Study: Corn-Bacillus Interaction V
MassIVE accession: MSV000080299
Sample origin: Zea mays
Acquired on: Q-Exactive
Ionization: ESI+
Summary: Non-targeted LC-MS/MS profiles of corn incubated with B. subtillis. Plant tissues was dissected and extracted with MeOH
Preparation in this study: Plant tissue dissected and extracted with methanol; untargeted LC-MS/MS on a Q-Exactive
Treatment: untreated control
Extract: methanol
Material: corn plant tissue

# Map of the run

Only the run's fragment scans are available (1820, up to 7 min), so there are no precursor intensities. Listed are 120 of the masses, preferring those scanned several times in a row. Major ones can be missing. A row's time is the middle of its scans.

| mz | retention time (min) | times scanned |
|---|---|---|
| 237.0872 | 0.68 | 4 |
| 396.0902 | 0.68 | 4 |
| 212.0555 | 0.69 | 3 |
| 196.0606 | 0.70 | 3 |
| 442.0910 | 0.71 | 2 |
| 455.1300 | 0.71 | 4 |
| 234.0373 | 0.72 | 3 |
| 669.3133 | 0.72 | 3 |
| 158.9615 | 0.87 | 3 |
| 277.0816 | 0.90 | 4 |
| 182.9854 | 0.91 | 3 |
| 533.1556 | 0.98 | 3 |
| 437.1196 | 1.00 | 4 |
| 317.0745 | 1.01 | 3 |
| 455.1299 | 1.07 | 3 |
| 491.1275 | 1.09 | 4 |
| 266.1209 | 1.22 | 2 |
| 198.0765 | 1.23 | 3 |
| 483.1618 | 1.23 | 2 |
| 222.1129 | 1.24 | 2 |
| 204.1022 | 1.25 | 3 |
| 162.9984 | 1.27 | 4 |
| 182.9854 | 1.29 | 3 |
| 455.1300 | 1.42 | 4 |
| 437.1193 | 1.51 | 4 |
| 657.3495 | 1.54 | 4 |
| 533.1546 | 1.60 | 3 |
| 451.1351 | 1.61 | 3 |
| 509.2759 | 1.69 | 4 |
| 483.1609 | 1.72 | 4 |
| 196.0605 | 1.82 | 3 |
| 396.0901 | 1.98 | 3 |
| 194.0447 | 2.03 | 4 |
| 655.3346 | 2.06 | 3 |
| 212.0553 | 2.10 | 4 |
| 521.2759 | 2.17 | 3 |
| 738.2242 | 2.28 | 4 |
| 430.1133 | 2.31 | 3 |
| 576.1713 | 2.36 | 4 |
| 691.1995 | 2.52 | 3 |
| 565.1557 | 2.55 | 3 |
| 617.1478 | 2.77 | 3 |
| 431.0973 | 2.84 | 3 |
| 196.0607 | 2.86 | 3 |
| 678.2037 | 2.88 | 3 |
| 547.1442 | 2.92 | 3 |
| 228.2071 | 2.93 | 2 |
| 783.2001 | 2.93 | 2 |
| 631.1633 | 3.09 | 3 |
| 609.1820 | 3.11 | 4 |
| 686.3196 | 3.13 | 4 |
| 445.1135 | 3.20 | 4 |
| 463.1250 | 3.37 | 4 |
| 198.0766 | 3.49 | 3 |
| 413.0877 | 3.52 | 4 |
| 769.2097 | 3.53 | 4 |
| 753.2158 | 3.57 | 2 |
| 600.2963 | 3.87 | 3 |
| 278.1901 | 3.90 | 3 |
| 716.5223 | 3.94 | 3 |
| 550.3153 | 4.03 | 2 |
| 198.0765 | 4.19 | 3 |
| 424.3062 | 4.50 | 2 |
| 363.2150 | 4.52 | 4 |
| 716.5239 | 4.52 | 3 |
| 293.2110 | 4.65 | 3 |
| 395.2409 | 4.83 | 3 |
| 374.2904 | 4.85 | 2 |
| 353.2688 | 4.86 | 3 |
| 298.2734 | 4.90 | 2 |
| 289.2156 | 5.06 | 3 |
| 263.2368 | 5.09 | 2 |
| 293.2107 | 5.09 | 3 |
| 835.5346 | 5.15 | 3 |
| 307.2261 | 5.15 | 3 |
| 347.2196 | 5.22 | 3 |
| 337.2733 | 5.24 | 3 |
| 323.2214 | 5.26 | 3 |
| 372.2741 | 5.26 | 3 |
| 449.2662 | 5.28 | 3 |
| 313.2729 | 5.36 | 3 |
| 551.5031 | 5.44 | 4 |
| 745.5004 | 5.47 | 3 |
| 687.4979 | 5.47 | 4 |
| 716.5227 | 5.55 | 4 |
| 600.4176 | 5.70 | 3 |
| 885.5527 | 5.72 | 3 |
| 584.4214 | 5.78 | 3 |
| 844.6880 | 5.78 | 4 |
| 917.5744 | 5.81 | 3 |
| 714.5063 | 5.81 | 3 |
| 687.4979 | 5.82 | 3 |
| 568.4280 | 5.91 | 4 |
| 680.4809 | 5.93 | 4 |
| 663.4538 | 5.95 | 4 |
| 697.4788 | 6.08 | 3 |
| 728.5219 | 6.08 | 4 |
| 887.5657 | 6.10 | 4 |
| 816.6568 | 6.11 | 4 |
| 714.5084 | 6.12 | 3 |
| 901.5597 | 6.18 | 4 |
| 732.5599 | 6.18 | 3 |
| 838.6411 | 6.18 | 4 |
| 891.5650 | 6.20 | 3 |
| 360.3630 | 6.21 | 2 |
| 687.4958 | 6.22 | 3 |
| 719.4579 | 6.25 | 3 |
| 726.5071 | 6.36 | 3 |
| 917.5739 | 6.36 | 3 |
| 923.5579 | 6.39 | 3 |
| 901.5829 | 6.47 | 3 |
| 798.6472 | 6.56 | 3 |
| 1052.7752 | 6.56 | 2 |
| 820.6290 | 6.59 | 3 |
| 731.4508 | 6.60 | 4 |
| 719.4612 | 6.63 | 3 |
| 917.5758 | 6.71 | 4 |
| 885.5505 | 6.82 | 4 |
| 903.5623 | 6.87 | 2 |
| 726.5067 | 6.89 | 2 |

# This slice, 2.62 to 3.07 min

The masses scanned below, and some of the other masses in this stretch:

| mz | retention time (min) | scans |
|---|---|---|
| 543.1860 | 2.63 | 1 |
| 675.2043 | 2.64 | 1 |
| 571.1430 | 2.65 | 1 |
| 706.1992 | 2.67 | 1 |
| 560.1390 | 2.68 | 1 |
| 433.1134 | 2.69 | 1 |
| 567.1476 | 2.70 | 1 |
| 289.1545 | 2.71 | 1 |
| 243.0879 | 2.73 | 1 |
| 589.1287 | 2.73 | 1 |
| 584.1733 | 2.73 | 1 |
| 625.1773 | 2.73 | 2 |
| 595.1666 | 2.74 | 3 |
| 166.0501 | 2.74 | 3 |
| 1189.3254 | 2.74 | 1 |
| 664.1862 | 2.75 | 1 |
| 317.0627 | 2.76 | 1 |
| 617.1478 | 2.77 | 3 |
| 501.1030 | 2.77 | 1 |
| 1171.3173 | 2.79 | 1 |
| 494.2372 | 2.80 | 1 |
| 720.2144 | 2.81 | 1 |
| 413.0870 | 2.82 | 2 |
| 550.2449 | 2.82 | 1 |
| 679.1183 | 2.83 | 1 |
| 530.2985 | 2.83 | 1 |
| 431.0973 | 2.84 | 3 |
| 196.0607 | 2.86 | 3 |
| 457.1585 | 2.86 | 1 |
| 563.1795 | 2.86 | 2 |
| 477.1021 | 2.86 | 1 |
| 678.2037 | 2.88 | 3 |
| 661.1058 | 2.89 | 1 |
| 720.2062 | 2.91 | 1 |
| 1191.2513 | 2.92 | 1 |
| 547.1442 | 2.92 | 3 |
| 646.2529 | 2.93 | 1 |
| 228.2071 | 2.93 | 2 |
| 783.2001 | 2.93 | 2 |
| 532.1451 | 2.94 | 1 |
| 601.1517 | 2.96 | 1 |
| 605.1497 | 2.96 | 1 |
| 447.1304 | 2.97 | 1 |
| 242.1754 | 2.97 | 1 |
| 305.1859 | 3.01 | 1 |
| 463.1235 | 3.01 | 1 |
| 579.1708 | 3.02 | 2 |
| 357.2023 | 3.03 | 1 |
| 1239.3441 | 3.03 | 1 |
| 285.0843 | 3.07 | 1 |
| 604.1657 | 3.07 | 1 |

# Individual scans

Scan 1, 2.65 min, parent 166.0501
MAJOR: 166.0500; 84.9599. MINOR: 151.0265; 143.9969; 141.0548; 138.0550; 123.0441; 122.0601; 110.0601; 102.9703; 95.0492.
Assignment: Probably not a sample metabolite as such: calcium adduct ion, CaC2H12N3O3+.

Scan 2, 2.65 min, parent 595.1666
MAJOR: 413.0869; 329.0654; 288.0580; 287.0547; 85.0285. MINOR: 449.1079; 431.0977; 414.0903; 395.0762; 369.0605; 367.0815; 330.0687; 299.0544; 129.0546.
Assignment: The ion is C27H31O15+. Likely class: Flavonoids.
Fragment ions:
85.0285 = C4H5O2+
287.0547 = C15H11O6+
299.0544 = C16H11O6+
329.0654 = C17H13O7+
369.0605 = C19H13O8+
413.0869 = C21H17O9+
431.0977 = C21H19O10+
449.1079 = C21H21O11+

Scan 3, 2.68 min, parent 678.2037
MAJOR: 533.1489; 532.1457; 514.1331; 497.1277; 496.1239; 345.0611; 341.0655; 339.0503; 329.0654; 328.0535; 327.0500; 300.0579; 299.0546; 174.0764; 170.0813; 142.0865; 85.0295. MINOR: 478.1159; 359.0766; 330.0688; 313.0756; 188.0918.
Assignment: Likely formula C31H35NO16 ([M+H]+, ion C31H36NO16+).
Fragment ions:
142.0865 = C7H12NO2+
170.0813 = C8H12NO3+
174.0764 = C7H12NO4+
188.0918 = C8H14NO4+
299.0546 = C16H11O6+
313.0756 = C10H17O11+
327.0500 = C17H11O7+
329.0654 = C17H13O7+
339.0503 = C18H11O7+
341.0655 = C18H13O7+
345.0611 = C17H13O8+
359.0766 = C18H15O8+
496.1239 = C25H22NO10+
514.1331 = C25H24NO11+
532.1457 = C25H26NO12+

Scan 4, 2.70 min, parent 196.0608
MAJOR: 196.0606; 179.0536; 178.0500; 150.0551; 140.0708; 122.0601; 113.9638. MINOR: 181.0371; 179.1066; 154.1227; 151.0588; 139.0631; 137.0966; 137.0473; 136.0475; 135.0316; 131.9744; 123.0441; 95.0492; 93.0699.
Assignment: Likely formula C9H9NO4 ([M+H]+, ion C9H10NO4+).
Possible structures for C9H9NO4 [M+H]+ (probability):
0.42 2-Hydroxy-7-methoxy-2H-1,4-benzoxazin-3(4H)-one, COc1ccc2c(c1)OC(O)C(=O)N2
0.58 other
Fragment ions:
95.0492 = C6H7O+
122.0601 = C7H8NO+ (loss of C2H2O3)
123.0441 = C7H7O2+ (loss of C2H3NO2)
140.0708 = C7H10NO2+ (loss of C2O2)
150.0551 = C8H8NO2+ (loss of CH2O2)
178.0500 = C9H8NO3+ (loss of H2O)
196.0606 = precursor

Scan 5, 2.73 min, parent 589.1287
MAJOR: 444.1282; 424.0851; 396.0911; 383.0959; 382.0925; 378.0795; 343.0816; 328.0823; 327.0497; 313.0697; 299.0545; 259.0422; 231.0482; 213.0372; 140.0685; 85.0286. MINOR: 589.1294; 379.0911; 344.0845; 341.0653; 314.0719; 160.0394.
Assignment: Low-mass fragments fit 85.0286 C4H5O2+.

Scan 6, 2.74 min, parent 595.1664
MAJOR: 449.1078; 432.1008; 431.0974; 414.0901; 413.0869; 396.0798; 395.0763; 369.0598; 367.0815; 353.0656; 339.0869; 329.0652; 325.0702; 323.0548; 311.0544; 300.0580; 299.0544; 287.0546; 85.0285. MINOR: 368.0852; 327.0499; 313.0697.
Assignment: The ion is C27H31O15+.
Fragment ions:
85.0285 = C4H5O2+
287.0546 = C15H11O6+
299.0544 = C16H11O6+
311.0544 = C17H11O6+
313.0697 = C17H13O6+
323.0548 = C18H11O6+
325.0702 = C18H13O6+
327.0499 = C17H11O7+
329.0652 = C17H13O7+
339.0869 = C19H15O6+
353.0656 = C19H13O7+
367.0815 = C20H15O7+
369.0598 = C19H13O8+
413.0869 = C21H17O9+
431.0974 = C21H19O10+
449.1078 = C21H21O11+

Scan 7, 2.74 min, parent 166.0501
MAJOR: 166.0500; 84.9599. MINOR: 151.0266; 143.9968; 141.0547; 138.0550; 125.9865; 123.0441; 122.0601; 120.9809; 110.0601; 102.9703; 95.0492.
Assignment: Probably not a sample metabolite as such: calcium adduct ion, CaC2H12N3O3+.

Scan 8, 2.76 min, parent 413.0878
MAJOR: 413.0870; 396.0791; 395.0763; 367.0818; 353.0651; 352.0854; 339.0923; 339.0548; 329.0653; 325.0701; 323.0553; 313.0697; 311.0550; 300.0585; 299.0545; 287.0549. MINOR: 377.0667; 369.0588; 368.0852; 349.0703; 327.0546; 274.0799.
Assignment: The ion is C21H17O9+.
Fragment ions:
287.0549 = C15H11O6+
299.0545 = C16H11O6+
311.0550 = C17H11O6+
313.0697 = C17H13O6+
323.0553 = C18H11O6+ (loss of C3H6O3)
325.0701 = C18H13O6+ (loss of C3H4O3)
329.0653 = C17H13O7+ (loss of C4H4O2)
349.0703 = C20H13O6+ (loss of CH2O2 + H2O)
353.0651 = C19H13O7+ (loss of C2H4O2)
367.0818 = C20H15O7+ (loss of CH2O2)
377.0667 = C21H13O7+ (loss of 2 H2O)
395.0763 = C21H15O8+ (loss of H2O)
413.0870 = precursor

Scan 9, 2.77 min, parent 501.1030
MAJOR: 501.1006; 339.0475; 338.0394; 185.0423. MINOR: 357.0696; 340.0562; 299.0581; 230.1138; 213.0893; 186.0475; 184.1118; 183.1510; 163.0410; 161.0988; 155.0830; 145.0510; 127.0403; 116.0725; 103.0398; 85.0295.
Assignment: [M+Na]+ of C22H22O12; a weak lead is Isorhamnetin-3-O-glucoside, COc1cc(-c2oc3cc(O)cc(O)c3c(=O)c2OC2OC(CO)C(O)C(O)C2O)ccc1O or something close to it. Likely class: Flavonoids.
Fragment ions:
185.0423 = C6H10NaO5+
213.0893 = C12H14NaO2+
338.0394 = C16H11NaO7+•
339.0475 = C16H12NaO7+
340.0562 = C16H13NaO7+•
501.1006 = precursor

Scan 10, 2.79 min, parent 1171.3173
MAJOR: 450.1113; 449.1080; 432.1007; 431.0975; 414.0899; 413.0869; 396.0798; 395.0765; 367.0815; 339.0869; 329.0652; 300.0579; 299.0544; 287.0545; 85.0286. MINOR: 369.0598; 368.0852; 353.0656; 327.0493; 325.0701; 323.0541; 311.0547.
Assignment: Best ion formula, uncertain: C54H59O29+. This ion alone may not settle the call.
Fragment ions:
85.0286 = C4H5O2+
287.0545 = C15H11O6+
299.0544 = C16H11O6+
311.0547 = C17H11O6+
323.0541 = C18H11O6+
325.0701 = C18H13O6+
327.0493 = C17H11O7+
329.0652 = C17H13O7+
339.0869 = C19H15O6+
353.0656 = C19H13O7+
367.0815 = C20H15O7+
369.0598 = C19H13O8+
395.0765 = C21H15O8+
413.0869 = C21H17O9+
431.0975 = C21H19O10+
449.1080 = C21H21O11+

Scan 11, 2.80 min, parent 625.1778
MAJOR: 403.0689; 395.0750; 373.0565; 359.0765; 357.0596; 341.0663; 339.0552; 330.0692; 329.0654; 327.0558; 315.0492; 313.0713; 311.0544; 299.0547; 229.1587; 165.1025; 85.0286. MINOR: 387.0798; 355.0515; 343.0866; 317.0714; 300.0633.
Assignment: Best ion formula, uncertain: C28H33O16+. This scan alone may not settle the call.
Fragment ions:
85.0286 = C4H5O2+
229.1587 = C16H21O+
299.0547 = C16H11O6+
311.0544 = C17H11O6+
313.0713 = C17H13O6+
315.0492 = C16H11O7+
317.0714 = C9H17O12+
327.0558 = C10H15O12+
329.0654 = C17H13O7+
339.0552 = C11H15O12+
341.0663 = C18H13O7+
343.0866 = C11H19O12+
355.0515 = C11H15O13+
357.0596 = C18H13O8+
359.0765 = C18H15O8+
373.0565 = C18H13O9+

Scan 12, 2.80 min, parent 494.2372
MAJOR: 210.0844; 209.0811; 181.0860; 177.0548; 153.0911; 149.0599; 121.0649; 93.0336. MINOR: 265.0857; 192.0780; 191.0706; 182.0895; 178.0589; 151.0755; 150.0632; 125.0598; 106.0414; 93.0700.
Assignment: Likely formula C25H32O9 ([M+NH4]+, ion C25H36NO9+).
Possible structures for C25H32O9 [M+NH4]+ (probability):
0.12 COc1cc(C(OC(C)=O)C(C)Oc2c(OC)cc(C=CCO)cc2OC)cc(OC)c1OC
0.88 other
Fragment ions:
93.0336 = C6H5O+
121.0649 = C8H9O+
125.0598 = C7H9O2+
149.0599 = C9H9O2+
153.0911 = C9H13O2+
177.0548 = C10H9O3+
181.0860 = C10H13O3+
209.0811 = C11H13O4+

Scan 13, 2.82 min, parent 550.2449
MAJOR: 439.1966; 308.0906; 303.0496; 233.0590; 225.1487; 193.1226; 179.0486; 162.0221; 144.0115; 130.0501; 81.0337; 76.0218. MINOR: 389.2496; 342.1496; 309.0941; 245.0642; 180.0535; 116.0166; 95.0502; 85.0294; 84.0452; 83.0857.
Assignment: Likely formula C23H39N3O10S ([M+H]+, ion C23H40N3O10S+). Likely class: Carboxylic acids and derivatives.
Fragment ions:
76.0218 = C2H6NS+
81.0337 = C5H5O+
83.0857 = C6H11+
84.0452 = C4H6NO+
85.0294 = C4H5O2+
95.0502 = C6H7O+
116.0166 = C4H6NOS+
130.0501 = C5H8NO3+
144.0115 = C5H6NO2S+
162.0221 = C5H8NO3S+
193.1226 = C12H17O2+
225.1487 = C13H21O3+
303.0496 = C7H15N2O9S+
308.0906 = C10H18N3O6S+
439.1966 = C22H31O9+

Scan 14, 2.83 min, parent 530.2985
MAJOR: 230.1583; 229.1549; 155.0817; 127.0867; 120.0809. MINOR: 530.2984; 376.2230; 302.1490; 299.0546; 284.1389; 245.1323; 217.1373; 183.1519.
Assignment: Likely formula C27H39N5O6 ([M+H]+, ion C27H40N5O6+). Likely class: Polypeptides.
Possible structures for C27H39N5O6 [M+H]+ (probability):
0.49 CCC(C)C(NC(=O)C1CCCN1C(=O)C(Cc1ccccc1)NC(=O)C1CCCN1C(=O)CN)C(=O)O
0.21 CC(C)CC(NC(=O)C1CCCN1C(=O)C(Cc1ccccc1)NC(=O)C1CCCN1C(=O)CN)C(=O)O
0.30 other
Fragment ions:
120.0809 = C8H10N+
127.0867 = C6H11N2O+
155.0817 = C7H11N2O2+
229.1549 = C11H21N2O3+
302.1490 = C16H20N3O3+
530.2984 = precursor

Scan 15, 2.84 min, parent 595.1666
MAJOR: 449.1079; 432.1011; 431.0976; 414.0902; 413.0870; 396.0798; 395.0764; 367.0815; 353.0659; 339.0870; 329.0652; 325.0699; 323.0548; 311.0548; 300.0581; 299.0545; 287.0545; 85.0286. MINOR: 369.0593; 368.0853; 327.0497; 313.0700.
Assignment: The ion is C27H31O15+.
Fragment ions:
85.0286 = C4H5O2+
287.0545 = C15H11O6+
299.0545 = C16H11O6+
311.0548 = C17H11O6+
313.0700 = C17H13O6+
323.0548 = C18H11O6+
325.0699 = C18H13O6+
327.0497 = C17H11O7+
329.0652 = C17H13O7+
339.0870 = C19H15O6+
353.0659 = C19H13O7+
367.0815 = C20H15O7+
369.0593 = C19H13O8+
413.0870 = C21H17O9+
431.0976 = C21H19O10+
449.1079 = C21H21O11+

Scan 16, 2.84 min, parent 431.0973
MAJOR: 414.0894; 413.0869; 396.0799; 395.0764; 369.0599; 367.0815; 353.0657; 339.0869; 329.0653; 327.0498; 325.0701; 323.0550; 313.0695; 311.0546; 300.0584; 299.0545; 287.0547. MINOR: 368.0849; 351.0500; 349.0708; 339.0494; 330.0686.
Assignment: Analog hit: a known compound | O=C1c2c(O)cc(O)cc2OC(c2ccc(O)c(OC3OC(CO)C(O)C(O)C3O)c2)C1O | [M+H-H2O]+ | delta -18.0106 | -H2O. Ion formula C21H19O10+. The link is tentative.
Fragment ions:
287.0547 = C15H11O6+
299.0545 = C16H11O6+
311.0546 = C17H11O6+
325.0701 = C18H13O6+
327.0498 = C17H11O7+
329.0653 = C17H13O7+
339.0869 = C19H15O6+ (loss of C2H4O4)
349.0708 = C20H13O6+
353.0657 = C19H13O7+ (loss of C2H6O3)
367.0815 = C20H15O7+ (loss of CH2O2 + H2O)
395.0764 = C21H15O8+ (loss of 2 H2O)
413.0869 = C21H17O9+ (loss of H2O)

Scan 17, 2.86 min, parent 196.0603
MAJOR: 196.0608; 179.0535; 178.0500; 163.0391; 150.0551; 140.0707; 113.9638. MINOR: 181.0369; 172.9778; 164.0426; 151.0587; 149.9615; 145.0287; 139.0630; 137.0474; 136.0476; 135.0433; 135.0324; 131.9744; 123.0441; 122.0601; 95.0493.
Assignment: Likely formula C9H9NO4 ([M+H]+, ion C9H10NO4+).
Possible structures for C9H9NO4 [M+H]+ (probability):
0.42 2-Hydroxy-7-methoxy-2H-1,4-benzoxazin-3(4H)-one, COc1ccc2c(c1)OC(O)C(=O)N2
0.58 other
Fragment ions:
95.0493 = C6H7O+
122.0601 = C7H8NO+ (loss of C2H2O3)
123.0441 = C7H7O2+ (loss of C2H3NO2)
140.0707 = C7H10NO2+ (loss of C2O2)
150.0551 = C8H8NO2+ (loss of CH2O2)
178.0500 = C9H8NO3+ (loss of H2O)
196.0608 = precursor

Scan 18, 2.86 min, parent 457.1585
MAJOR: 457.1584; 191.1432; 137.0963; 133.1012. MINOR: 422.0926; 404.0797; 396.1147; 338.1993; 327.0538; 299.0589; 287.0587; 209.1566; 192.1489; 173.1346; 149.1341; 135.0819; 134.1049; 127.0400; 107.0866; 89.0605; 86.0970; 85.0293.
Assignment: Likely formula C21H26N2O8 ([M+Na]+, ion C21H26N2NaO8+). Likely class: Benzene and substituted derivatives. This ion alone may not settle the call.
Fragment ions:
85.0293 = C4H5O2+
86.0970 = C5H12N+
89.0605 = C4H9O2+
133.1012 = C10H13+
137.0963 = C9H13O+
191.1432 = C13H19O+
457.1584 = precursor

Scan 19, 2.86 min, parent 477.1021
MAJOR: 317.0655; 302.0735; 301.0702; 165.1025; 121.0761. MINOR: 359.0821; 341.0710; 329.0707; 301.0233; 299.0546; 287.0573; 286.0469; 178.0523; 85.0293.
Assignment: Likely formula C22H20O12 ([M+H]+, ion C22H21O12+).
Fragment ions:
299.0546 = C16H11O6+
301.0702 = C16H13O6+
317.0655 = C16H13O7+

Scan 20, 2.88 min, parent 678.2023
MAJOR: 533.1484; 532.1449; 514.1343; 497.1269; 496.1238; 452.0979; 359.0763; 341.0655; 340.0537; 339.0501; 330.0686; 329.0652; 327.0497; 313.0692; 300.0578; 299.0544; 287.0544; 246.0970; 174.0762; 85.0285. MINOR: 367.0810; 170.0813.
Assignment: Likely formula C31H35NO16 ([M+H]+, ion C31H36NO16+).
Fragment ions:
85.0285 = C4H5O2+
170.0813 = C8H12NO3+
174.0762 = C7H12NO4+
246.0970 = C10H16NO6+
287.0544 = C15H11O6+
299.0544 = C16H11O6+
327.0497 = C17H11O7+
329.0652 = C17H13O7+
339.0501 = C18H11O7+
341.0655 = C18H13O7+
359.0763 = C18H15O8+
367.0810 = C20H15O7+
452.0979 = C23H18NO9+
496.1238 = C25H22NO10+
514.1343 = C25H24NO11+
532.1449 = C25H26NO12+

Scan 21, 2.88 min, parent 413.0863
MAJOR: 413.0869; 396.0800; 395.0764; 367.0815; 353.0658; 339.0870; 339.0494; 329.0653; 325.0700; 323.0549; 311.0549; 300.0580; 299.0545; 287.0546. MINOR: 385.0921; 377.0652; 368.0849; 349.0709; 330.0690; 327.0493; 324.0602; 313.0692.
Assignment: The ion is C21H17O9+.
Fragment ions:
287.0546 = C15H11O6+
299.0545 = C16H11O6+
311.0549 = C17H11O6+
323.0549 = C18H11O6+ (loss of C3H6O3)
325.0700 = C18H13O6+ (loss of C3H4O3)
327.0493 = C17H11O7+ (loss of C4H6O2)
329.0653 = C17H13O7+ (loss of C4H4O2)
339.0494 = C18H11O7+ (loss of C3H6O2)
339.0870 = C19H15O6+ (loss of C2H2O3)
349.0709 = C20H13O6+ (loss of CH2O2 + H2O)
353.0658 = C19H13O7+ (loss of C2H4O2)
367.0815 = C20H15O7+ (loss of CH2O2)
377.0652 = C21H13O7+ (loss of 2 H2O)
385.0921 = C20H17O8+ (loss of CO)
395.0764 = C21H15O8+ (loss of H2O)
413.0869 = precursor

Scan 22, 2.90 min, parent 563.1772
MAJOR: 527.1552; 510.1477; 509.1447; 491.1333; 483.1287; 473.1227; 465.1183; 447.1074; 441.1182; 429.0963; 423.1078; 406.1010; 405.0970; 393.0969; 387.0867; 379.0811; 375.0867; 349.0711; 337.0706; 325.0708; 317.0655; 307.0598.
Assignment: Likely formula C27H30O13 ([M+H]+, ion C27H31O13+). This scan alone may not settle the call.
Fragment ions:
307.0598 = C18H11O5+
317.0655 = C16H13O7+
325.0708 = C18H13O6+
337.0706 = C19H13O6+
429.0963 = C25H17O7+
441.1182 = C23H21O9+
447.1074 = C25H19O8+
465.1183 = C25H21O9+
473.1227 = C27H21O8+
483.1287 = C25H23O10+
491.1333 = C27H23O9+
509.1447 = C27H25O10+ (loss of 3 H2O)
527.1552 = C27H27O11+ (loss of 2 H2O)

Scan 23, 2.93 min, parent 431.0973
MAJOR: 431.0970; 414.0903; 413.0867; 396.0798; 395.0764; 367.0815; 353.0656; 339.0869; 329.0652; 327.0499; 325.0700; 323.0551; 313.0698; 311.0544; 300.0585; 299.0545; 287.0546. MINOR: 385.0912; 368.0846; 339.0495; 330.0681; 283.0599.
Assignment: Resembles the [M+H-H2O]+ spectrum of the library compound (O=C1c2c(O)cc(O)cc2OC(c2ccc(O)c(OC3OC(CO)C(O)C(O)C3O)c2)C1O, m/z 449.1078); the precursor differs by -H2O. Ion formula C21H19O10+. Treat the relationship as a lead only.
Fragment ions:
283.0599 = C16H11O5+
287.0546 = C15H11O6+
299.0545 = C16H11O6+
311.0544 = C17H11O6+
313.0698 = C17H13O6+
325.0700 = C18H13O6+
327.0499 = C17H11O7+
329.0652 = C17H13O7+
339.0869 = C19H15O6+ (loss of C2H4O4)
353.0656 = C19H13O7+ (loss of C2H6O3)
367.0815 = C20H15O7+ (loss of CH2O2 + H2O)
395.0764 = C21H15O8+ (loss of 2 H2O)
413.0867 = C21H17O9+ (loss of H2O)
431.0970 = precursor

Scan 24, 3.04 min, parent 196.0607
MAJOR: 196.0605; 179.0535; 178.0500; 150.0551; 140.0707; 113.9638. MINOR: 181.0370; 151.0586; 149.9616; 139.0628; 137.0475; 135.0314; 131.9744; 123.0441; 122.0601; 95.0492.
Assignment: Likely formula C9H9NO4 ([M+H]+, ion C9H10NO4+).
Possible structures for C9H9NO4 [M+H]+ (probability):
0.42 2-Hydroxy-7-methoxy-2H-1,4-benzoxazin-3(4H)-one, COc1ccc2c(c1)OC(O)C(=O)N2
0.58 other
Fragment ions:
95.0492 = C6H7O+
122.0601 = C7H8NO+ (loss of C2H2O3)
123.0441 = C7H7O2+ (loss of C2H3NO2)
140.0707 = C7H10NO2+ (loss of C2O2)
150.0551 = C8H8NO2+ (loss of CH2O2)
178.0500 = C9H8NO3+ (loss of H2O)
196.0605 = precursor

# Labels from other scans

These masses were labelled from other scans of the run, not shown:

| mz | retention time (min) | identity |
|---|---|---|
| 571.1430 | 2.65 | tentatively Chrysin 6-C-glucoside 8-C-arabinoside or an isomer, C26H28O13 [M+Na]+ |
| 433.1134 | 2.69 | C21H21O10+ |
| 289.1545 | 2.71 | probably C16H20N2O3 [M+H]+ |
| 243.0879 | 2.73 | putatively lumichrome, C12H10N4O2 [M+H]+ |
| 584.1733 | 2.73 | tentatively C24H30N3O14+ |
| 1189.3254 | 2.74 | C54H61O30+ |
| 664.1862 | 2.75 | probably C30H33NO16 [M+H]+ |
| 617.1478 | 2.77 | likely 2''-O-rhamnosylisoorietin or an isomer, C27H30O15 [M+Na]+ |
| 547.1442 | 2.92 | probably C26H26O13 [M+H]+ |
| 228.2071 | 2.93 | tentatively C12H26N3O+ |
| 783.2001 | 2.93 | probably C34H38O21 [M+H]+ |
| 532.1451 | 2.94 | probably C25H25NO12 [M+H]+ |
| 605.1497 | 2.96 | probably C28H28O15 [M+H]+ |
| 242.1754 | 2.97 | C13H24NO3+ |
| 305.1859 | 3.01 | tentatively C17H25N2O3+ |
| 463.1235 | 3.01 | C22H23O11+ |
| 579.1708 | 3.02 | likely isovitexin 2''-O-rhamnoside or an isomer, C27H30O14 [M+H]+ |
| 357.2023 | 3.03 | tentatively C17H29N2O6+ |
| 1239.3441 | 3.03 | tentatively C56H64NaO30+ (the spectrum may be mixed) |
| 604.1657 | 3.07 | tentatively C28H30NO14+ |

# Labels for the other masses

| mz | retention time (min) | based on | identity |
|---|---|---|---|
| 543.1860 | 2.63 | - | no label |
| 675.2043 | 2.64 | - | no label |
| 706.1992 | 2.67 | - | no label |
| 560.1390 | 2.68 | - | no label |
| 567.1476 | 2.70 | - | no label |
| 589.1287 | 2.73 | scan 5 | no label |
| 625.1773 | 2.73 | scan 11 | tentatively C28H33O16+ |
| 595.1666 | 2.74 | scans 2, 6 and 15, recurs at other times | C27H31O15+ (perhaps background, or a peak's tail) |
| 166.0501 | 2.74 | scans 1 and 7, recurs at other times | probably a calcium adduct ion (perhaps background, or a peak's tail) |
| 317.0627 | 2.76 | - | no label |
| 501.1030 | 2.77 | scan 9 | tentatively Isorhamnetin-3-O-glucoside or an isomer, C22H22O12 [M+Na]+ |
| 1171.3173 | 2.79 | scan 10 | tentatively C54H59O29+ |
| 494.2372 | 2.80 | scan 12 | probably C25H32O9 [M+NH4]+ |
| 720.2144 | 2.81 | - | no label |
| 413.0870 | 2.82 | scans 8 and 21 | C21H17O9+ |
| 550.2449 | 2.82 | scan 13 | probably C23H39N3O10S [M+H]+ |
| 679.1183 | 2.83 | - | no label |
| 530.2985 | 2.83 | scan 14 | probably C27H39N5O6 [M+H]+ |
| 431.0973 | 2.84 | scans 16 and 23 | C21H19O10+ |
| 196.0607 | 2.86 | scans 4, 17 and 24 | probably C9H9NO4 [M+H]+ |
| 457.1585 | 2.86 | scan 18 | probably C21H26N2O8 [M+Na]+ |
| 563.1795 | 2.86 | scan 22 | probably C27H30O13 [M+H]+ |
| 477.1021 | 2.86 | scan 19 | probably C22H20O12 [M+H]+ |
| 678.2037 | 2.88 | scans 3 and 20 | probably C31H35NO16 [M+H]+ |
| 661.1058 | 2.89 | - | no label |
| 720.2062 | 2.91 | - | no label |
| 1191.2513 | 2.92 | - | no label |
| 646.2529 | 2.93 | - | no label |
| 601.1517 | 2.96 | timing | probably [M+Na]+ of the molecule that gives 579.1708 (likely isovitexin 2''-O-rhamnoside or an isomer) |
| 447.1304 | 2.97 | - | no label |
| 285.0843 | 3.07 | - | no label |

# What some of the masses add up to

- At 3.02 min, 2 masses probably come from one molecule, likely isovitexin 2''-O-rhamnoside or an isomer (C27H30O14): 579.1708 [M+H]+ and 601.1517 [M+Na]+.